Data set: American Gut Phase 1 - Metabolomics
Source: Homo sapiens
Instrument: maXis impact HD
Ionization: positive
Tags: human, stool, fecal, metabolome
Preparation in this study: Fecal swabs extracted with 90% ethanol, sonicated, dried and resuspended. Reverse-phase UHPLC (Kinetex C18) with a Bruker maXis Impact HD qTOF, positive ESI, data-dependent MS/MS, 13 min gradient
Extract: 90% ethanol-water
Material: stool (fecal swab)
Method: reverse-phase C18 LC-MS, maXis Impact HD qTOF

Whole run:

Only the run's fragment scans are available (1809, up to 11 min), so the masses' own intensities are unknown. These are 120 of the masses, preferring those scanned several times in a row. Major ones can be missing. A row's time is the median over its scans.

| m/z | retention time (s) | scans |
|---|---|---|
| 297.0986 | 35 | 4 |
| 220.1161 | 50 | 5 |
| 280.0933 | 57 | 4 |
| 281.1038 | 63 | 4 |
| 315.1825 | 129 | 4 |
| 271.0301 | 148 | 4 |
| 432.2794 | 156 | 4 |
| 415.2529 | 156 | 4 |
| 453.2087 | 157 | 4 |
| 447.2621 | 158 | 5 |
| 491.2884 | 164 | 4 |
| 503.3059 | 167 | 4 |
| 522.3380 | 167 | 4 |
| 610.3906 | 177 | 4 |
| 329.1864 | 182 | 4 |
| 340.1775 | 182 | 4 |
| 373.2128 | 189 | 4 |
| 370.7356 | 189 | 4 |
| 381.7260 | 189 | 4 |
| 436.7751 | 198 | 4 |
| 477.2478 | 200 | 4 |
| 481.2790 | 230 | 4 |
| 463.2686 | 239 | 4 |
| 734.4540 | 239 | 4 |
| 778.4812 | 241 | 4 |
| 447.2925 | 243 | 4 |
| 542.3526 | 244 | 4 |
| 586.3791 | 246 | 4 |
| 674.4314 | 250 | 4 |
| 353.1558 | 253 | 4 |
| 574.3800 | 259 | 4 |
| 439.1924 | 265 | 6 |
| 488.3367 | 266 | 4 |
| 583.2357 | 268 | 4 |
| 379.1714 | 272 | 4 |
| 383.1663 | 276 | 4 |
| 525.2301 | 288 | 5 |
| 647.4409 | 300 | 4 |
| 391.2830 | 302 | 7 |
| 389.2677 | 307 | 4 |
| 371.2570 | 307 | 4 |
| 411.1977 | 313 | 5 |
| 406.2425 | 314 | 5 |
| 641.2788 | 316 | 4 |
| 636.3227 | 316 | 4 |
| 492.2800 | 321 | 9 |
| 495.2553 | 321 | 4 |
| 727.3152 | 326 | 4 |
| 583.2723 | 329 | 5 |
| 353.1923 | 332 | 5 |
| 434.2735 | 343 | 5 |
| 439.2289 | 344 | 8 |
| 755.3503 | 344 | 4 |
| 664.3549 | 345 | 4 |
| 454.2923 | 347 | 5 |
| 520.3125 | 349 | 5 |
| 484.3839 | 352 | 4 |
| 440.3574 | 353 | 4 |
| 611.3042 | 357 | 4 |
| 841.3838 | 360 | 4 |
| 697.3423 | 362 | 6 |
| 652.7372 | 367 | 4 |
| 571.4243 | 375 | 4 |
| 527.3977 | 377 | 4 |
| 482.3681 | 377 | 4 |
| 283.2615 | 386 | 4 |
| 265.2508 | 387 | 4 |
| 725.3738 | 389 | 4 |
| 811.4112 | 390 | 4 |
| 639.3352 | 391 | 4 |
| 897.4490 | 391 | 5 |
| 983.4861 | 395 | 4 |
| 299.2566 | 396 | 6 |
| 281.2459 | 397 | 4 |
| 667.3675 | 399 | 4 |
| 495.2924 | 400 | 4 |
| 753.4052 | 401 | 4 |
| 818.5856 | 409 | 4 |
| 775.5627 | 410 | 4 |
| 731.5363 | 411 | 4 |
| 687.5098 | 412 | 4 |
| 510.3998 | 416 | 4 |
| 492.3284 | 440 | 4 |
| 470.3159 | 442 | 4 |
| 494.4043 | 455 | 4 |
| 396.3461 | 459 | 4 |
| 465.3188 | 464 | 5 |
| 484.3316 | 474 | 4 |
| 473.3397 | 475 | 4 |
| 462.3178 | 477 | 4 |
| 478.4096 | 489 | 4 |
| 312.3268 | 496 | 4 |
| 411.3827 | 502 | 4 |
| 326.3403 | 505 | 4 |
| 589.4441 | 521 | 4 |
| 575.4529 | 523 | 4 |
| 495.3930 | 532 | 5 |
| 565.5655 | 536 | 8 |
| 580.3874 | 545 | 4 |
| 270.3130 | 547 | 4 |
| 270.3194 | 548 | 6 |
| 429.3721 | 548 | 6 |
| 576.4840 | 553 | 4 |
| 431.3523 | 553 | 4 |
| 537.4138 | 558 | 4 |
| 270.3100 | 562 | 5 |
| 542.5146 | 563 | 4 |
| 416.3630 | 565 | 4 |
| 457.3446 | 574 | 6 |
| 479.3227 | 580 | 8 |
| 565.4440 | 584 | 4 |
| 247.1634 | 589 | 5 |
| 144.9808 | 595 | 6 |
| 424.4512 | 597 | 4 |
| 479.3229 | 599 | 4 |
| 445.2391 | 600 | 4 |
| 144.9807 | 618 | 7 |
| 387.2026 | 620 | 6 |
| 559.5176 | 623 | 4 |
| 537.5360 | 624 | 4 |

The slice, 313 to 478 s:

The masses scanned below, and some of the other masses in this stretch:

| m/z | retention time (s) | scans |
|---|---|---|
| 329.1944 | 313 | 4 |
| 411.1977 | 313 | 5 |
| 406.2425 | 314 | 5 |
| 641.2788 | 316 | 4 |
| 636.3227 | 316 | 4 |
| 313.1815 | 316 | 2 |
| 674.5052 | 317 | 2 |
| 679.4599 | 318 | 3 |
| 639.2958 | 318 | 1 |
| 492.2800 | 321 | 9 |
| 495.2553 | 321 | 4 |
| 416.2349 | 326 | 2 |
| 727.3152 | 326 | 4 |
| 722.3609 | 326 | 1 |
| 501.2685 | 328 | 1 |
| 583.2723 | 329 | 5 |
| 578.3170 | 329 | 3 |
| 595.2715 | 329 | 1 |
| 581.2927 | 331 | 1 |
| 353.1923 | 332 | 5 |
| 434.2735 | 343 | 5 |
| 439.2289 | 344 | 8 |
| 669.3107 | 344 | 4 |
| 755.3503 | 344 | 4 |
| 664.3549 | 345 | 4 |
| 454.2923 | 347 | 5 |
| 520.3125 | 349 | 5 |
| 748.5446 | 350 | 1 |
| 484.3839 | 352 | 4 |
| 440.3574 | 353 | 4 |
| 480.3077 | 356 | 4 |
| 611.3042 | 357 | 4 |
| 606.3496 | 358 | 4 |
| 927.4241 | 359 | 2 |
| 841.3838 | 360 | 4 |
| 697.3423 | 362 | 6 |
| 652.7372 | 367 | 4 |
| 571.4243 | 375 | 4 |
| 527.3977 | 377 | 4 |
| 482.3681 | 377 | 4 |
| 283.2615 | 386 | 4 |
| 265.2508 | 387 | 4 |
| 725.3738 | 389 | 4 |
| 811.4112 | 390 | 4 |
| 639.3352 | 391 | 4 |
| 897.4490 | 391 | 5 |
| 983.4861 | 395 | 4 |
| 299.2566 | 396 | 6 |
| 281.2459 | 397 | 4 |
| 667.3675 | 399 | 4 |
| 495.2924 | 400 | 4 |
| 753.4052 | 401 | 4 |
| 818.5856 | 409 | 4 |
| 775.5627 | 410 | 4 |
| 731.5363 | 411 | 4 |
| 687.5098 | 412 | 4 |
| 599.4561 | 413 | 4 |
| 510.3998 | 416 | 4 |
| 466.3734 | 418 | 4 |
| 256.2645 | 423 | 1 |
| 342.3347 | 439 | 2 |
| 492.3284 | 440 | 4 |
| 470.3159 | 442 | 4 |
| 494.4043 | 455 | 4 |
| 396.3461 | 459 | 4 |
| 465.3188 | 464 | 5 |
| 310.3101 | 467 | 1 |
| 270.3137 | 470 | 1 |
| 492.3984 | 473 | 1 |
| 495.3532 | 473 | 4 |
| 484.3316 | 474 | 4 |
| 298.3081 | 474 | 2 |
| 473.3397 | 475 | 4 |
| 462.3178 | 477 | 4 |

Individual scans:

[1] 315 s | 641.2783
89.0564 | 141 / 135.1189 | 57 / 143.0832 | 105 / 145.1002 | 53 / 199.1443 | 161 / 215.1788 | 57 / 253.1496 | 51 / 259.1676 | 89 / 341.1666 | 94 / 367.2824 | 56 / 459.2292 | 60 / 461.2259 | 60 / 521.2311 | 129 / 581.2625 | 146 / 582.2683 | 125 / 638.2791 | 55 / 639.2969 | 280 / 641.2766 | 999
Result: Best ion formula, uncertain: C29H46NaO14+. This scan alone may not settle the call.

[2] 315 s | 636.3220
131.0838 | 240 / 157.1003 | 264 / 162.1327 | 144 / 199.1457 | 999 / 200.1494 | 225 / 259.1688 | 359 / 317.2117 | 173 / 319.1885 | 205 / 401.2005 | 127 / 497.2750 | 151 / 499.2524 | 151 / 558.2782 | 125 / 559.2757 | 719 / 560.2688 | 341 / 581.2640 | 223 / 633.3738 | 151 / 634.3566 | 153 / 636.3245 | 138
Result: Best ion formula, uncertain: C29H50NO14+. This ion alone may not settle the call.
Annotated peaks:
- 157.1003 = C12H13+
- 259.1688 = C17H23O2+
- 317.2117 = C20H29O3+
- 319.1885 = C19H27O4+
- 401.2005 = C16H33O11+
- 497.2750 = C26H41O9+
- 499.2524 = C25H39O10+
- 559.2757 = C27H43O12+
- 560.2688 = C26H42NO12+
- 581.2640 = C25H43NO14+•
- 636.3245 = precursor

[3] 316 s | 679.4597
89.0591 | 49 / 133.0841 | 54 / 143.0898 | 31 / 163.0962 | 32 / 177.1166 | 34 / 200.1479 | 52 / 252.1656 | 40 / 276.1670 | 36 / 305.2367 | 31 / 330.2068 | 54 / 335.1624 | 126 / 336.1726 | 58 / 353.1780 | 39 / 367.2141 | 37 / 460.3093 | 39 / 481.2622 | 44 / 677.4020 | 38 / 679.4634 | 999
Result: Best ion formula, uncertain: C33H68NaO12+. This ion alone may not settle the call.

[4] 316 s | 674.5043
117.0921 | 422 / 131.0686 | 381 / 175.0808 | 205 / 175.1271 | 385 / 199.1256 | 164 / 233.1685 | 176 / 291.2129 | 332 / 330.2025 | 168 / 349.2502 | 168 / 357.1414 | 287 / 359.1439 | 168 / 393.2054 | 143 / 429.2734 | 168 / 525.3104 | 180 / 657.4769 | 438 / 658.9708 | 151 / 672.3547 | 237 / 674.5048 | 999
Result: Best ion formula, uncertain: C33H72NO12+. This scan alone may not settle the call.

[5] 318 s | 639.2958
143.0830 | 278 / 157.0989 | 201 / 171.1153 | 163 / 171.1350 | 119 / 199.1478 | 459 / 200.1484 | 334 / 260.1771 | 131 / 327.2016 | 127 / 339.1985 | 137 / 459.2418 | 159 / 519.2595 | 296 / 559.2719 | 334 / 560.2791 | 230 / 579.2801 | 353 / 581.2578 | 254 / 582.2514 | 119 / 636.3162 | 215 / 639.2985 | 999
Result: Best ion formula, uncertain: C30H48NaO13+. This scan alone may not settle the call.
Annotated peaks:
- 199.1478 = C15H19+
- 260.1771 = C17H24O2+•
- 327.2016 = C14H31O8+
- 339.1985 = C15H31O8+
- 459.2418 = C19H39O12+
- 519.2595 = C28H39O9+
- 639.2985 = precursor

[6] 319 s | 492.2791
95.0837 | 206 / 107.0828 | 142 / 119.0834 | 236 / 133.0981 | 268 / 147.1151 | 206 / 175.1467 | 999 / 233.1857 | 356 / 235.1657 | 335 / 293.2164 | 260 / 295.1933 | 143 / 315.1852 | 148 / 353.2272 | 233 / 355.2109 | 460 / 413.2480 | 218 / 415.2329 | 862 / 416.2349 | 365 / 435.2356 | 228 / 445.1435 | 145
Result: Composition C23H42NO10+; not identified further. This scan alone may not settle the call. Much of the strong signal is not assigned to this ion.

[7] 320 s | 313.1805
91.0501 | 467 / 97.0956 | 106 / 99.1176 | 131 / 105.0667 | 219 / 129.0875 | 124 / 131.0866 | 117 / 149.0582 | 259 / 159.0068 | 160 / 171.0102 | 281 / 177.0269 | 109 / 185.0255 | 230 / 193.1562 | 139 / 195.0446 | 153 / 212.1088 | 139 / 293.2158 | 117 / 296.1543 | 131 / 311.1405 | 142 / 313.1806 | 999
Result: Best ion formula, uncertain: C20H25O3+. This scan alone may not settle the call. Much of the strong signal is not assigned to this ion.

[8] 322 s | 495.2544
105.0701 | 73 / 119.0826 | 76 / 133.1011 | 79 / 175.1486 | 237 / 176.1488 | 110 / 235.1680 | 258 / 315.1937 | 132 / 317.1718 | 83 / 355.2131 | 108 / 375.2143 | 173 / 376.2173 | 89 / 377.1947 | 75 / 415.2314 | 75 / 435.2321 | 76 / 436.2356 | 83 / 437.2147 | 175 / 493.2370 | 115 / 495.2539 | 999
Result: Best ion formula, uncertain: C24H40NaO9+. This scan alone may not settle the call.
Annotated peaks:
- 105.0701 = C8H9+
- 133.1011 = C10H13+
- 175.1486 = C13H19+
- 235.1680 = C15H23O2+
- 315.1937 = C18H28NaO3+
- 317.1718 = C17H26NaO4+
- 435.2321 = C22H36NaO7+
- 495.2539 = precursor

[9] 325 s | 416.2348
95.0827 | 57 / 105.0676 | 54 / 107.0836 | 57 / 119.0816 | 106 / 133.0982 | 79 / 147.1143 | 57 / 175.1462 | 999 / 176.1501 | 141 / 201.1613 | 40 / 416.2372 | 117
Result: Best ion formula, uncertain: C23H34N3O2S+. This scan alone may not settle the call. Much of the strong signal is not assigned to this ion.

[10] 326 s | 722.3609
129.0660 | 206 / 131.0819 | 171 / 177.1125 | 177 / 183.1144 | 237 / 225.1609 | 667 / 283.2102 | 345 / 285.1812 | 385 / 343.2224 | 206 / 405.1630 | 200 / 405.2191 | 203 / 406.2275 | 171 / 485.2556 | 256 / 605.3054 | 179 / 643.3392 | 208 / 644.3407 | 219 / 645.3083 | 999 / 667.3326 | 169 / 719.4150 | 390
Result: Best ion formula, uncertain: C33H56NO16+. This ion alone may not settle the call.

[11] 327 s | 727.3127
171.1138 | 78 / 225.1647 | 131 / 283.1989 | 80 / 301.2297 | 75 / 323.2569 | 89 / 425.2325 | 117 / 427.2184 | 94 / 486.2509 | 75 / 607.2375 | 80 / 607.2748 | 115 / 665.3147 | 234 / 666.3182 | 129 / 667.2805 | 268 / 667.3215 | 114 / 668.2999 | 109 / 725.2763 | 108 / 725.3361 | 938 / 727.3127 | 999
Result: Best ion formula, uncertain: C33H52NaO16+. This scan alone may not settle the call.

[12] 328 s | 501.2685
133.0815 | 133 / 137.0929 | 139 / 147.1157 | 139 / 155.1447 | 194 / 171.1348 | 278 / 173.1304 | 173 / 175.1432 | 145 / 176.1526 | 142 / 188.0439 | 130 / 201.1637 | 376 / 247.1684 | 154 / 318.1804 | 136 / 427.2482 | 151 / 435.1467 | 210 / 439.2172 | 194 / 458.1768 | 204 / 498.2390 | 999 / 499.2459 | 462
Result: Best ion formula, uncertain: C25H41O10+. This scan alone may not settle the call. Much of the strong signal is not assigned to this ion.

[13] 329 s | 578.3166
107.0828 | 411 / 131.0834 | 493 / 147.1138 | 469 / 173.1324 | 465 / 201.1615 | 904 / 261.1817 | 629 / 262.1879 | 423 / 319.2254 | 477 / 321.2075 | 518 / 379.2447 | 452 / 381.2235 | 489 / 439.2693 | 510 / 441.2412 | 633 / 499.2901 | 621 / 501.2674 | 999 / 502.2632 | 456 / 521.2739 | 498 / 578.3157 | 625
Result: Best ion formula, uncertain: C27H48NO12+. This scan alone may not settle the call.

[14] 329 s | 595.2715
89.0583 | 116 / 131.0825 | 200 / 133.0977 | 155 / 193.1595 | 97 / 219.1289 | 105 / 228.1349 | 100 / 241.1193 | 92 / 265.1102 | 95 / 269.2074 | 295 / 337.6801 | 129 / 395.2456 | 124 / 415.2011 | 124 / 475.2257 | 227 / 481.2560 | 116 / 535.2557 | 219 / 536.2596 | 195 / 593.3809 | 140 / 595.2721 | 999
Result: Best ion formula, uncertain: C28H44NaO12+. This scan alone may not settle the call.

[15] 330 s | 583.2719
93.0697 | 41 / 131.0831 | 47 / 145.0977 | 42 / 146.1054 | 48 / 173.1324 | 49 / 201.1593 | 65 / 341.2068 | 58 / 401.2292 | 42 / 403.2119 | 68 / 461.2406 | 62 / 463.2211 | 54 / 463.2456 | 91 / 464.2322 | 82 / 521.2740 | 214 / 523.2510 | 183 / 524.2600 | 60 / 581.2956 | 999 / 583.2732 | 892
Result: Best ion formula, uncertain: C27H44NaO12+. This scan alone may not settle the call.

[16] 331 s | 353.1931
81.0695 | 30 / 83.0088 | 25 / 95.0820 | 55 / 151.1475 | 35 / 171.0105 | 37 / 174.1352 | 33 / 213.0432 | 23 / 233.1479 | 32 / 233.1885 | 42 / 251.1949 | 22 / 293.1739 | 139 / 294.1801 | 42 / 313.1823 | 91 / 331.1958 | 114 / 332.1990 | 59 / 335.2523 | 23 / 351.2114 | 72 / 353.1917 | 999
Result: Best ion formula, uncertain: C17H30NaO6+.

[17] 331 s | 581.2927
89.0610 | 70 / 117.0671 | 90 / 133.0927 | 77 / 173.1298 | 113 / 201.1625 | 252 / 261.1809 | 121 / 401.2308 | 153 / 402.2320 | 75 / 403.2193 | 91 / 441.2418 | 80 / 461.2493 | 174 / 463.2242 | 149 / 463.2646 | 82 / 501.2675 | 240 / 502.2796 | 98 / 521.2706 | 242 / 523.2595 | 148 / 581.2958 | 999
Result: Best ion formula, uncertain: C28H46NaO11+.
Annotated peaks:
- 201.1625 = C15H21+
- 261.1809 = C15H26NaO2+
- 401.2308 = C22H34NaO5+
- 461.2493 = C24H38NaO7+
- 463.2646 = C24H40NaO7+
- 521.2706 = C26H42NaO9+
- 581.2958 = precursor

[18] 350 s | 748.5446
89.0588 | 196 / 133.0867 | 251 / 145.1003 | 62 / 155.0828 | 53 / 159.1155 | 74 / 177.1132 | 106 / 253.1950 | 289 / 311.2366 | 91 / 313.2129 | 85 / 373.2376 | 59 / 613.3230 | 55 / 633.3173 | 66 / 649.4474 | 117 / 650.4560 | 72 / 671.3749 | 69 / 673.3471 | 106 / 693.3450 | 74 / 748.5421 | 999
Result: Best ion formula, uncertain: C36H78NO14+. This scan alone may not settle the call.

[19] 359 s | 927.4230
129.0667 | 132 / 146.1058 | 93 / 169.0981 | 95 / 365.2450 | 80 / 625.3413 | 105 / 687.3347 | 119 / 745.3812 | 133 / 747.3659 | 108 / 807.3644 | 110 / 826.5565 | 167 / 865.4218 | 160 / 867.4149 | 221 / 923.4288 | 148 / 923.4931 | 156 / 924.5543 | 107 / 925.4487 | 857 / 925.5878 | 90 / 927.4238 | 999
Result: Best ion formula, uncertain: C43H68NaO20+. This scan alone may not settle the call.

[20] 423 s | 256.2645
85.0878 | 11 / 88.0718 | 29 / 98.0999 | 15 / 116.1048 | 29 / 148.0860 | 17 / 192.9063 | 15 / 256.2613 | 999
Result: Composition C16H34NO+; not identified further. This scan alone may not settle the call.

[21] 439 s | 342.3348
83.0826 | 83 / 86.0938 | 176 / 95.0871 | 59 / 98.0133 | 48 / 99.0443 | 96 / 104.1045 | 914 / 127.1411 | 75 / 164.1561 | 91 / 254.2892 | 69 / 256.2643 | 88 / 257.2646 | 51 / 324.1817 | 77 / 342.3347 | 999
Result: Best ion formula, uncertain: C21H44NO2+. This scan alone may not settle the call. Much of the strong signal is not assigned to this ion.

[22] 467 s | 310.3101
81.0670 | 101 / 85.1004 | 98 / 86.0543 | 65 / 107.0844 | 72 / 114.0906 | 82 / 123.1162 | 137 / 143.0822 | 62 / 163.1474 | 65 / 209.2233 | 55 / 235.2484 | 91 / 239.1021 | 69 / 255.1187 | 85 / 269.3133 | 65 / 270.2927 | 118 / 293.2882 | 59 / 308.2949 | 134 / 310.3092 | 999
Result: Composition C20H40NO+; not identified further.

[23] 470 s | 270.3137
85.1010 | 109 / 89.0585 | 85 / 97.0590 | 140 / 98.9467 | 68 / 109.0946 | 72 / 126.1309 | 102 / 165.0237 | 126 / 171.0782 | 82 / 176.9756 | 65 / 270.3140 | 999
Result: Composition C18H40N+; not identified further. This scan alone may not settle the call.

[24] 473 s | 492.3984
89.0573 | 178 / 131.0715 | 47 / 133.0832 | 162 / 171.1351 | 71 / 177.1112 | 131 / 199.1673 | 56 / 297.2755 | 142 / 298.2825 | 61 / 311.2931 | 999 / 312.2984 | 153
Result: Best ion formula, uncertain: C27H55O7+. The selected precursor is its M+1 isotope peak.

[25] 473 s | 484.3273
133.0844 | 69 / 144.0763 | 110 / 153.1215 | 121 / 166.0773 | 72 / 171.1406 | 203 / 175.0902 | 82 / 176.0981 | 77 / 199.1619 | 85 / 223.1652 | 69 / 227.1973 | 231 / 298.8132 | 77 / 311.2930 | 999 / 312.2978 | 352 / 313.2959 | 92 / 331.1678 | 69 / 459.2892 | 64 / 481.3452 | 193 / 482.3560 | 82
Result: Best ion formula, uncertain: C26H46NO7+.

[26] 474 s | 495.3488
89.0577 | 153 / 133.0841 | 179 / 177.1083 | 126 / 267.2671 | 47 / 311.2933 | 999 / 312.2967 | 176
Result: Best ion formula, uncertain: C32H47O4+. This scan alone may not settle the call.
Annotated peaks:
- 267.2671 = C18H35O+
- 311.2933 = C20H39O2+

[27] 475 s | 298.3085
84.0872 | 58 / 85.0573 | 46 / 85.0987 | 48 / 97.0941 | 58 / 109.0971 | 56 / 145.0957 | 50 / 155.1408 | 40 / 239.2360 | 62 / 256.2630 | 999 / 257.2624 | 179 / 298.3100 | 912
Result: Ion C19H40NO+, likely [M+H]+ of C19H39NO; structure open. This scan alone may not settle the call.
Annotated peaks:
- 239.2360 = C16H31O+
- 256.2630 = C16H34NO+
- 298.3100 = precursor

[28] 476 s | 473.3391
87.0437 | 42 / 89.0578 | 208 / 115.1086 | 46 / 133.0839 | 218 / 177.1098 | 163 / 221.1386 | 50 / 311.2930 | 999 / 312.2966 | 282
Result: [M+Na]+ of C31H46O2; a weak lead is Phylloquinone, CC(=CCC1=C(C)C(=O)c2ccccc2C1=O)CCCC(C)CCCC(C)CCCC(C)C or something close to it. This scan alone may not settle the call.
Annotated peaks:
- 87.0437 = C4H7O2+
- 311.2930 = C20H39O2+

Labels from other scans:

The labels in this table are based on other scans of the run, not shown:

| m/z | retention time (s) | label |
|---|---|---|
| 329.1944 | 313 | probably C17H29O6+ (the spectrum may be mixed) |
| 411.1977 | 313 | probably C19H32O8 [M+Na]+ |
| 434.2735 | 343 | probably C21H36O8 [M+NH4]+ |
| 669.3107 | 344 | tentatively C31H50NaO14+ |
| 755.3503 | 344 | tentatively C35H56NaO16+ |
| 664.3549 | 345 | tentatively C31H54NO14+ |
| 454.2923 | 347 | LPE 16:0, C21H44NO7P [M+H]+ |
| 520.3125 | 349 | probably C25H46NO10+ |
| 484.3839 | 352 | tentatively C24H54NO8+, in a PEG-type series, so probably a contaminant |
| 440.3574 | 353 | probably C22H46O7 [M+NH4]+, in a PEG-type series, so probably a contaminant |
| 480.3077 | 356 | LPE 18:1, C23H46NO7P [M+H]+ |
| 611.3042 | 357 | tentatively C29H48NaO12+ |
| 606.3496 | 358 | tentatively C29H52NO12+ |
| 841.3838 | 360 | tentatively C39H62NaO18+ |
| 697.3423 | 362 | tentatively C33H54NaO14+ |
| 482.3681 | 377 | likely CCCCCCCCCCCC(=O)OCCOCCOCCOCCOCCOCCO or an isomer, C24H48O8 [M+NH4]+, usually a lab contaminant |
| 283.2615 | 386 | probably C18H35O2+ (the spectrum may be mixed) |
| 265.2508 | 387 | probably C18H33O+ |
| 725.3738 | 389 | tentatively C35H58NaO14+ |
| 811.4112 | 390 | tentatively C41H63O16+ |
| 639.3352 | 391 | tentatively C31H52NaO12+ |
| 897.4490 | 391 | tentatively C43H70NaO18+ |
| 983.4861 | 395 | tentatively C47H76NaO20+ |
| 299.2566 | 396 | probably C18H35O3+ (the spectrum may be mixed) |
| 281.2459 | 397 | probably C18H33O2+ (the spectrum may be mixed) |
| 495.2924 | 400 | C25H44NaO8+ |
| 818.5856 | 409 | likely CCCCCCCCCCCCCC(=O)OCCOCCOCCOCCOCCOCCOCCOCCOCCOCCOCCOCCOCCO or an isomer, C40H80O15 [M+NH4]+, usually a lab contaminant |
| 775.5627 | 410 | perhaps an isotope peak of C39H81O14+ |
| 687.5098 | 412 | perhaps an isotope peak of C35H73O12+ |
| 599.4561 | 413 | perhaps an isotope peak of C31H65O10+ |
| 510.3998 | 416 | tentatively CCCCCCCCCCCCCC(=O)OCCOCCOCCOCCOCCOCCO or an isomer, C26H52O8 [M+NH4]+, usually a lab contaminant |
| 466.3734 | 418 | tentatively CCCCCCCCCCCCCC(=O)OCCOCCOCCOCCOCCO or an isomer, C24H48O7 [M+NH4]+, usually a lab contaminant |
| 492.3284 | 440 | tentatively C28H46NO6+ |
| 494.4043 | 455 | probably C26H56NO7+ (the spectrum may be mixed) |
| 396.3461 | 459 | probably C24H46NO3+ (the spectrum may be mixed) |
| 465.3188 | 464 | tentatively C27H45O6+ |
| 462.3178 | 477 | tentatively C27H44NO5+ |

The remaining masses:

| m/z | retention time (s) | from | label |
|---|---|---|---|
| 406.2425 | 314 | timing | probably [M+NH4]+ of the molecule that gives 411.1977 (C19H32O8) |
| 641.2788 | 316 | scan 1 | tentatively C29H46NaO14+ |
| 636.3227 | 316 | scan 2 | tentatively C29H50NO14+ |
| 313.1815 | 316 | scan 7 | tentatively C20H25O3+ (the spectrum may be mixed) |
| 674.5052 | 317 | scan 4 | tentatively C33H72NO12+ |
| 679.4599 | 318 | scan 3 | tentatively C33H68NaO12+ |
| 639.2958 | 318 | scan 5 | tentatively C30H48NaO13+ |
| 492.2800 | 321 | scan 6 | probably C23H42NO10+ (the spectrum may be mixed) |
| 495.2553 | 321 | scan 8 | tentatively C24H40NaO9+ |
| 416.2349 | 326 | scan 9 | tentatively C23H34N3O2S+ (the spectrum may be mixed) |
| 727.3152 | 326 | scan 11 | tentatively C33H52NaO16+ |
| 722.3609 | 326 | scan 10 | tentatively C33H56NO16+ |
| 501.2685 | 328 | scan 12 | tentatively C25H41O10+ (the spectrum may be mixed) |
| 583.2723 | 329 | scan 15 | tentatively C27H44NaO12+ |
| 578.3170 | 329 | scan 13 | tentatively C27H48NO12+ |
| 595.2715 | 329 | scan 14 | tentatively C28H44NaO12+ |
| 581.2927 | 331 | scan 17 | tentatively C28H46NaO11+ |
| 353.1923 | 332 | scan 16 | tentatively C17H30NaO6+ |
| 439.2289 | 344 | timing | probably [M+Na]+ of the molecule that gives 434.2735 (C21H36O8) |
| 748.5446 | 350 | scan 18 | tentatively C36H78NO14+ |
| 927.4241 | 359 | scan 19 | tentatively C43H68NaO20+ |
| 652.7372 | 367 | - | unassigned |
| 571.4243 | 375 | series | likely an ethoxylated polymer, in a series 44.026 Da apart in neutral mass |
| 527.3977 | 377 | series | likely an ethoxylated polymer, in a series 44.026 Da apart in neutral mass |
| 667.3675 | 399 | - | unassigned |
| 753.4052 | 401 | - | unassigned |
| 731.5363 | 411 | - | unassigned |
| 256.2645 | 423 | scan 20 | probably C16H34NO+ |
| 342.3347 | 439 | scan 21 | tentatively C21H44NO2+ (the spectrum may be mixed) |
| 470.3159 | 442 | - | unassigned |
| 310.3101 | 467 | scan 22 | probably C20H40NO+ |
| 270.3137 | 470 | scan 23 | probably C18H40N+ |
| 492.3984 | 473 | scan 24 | perhaps an isotope peak of C27H55O7+ |
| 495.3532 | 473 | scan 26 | tentatively C32H47O4+ |
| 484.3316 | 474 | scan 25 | tentatively C26H46NO7+ |
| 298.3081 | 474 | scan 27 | probably C19H39NO [M+H]+ |
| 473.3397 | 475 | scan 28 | tentatively Phylloquinone or an isomer, C31H46O2 [M+Na]+ |

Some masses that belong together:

- At 313 s, 2 masses probably come from one molecule, C19H32O8: 411.1977 [M+Na]+ and 406.2425 [M+NH4]+.
- At 343 s, 2 masses probably come from one molecule, C21H36O8: 434.2735 [M+NH4]+ and 439.2289 [M+Na]+.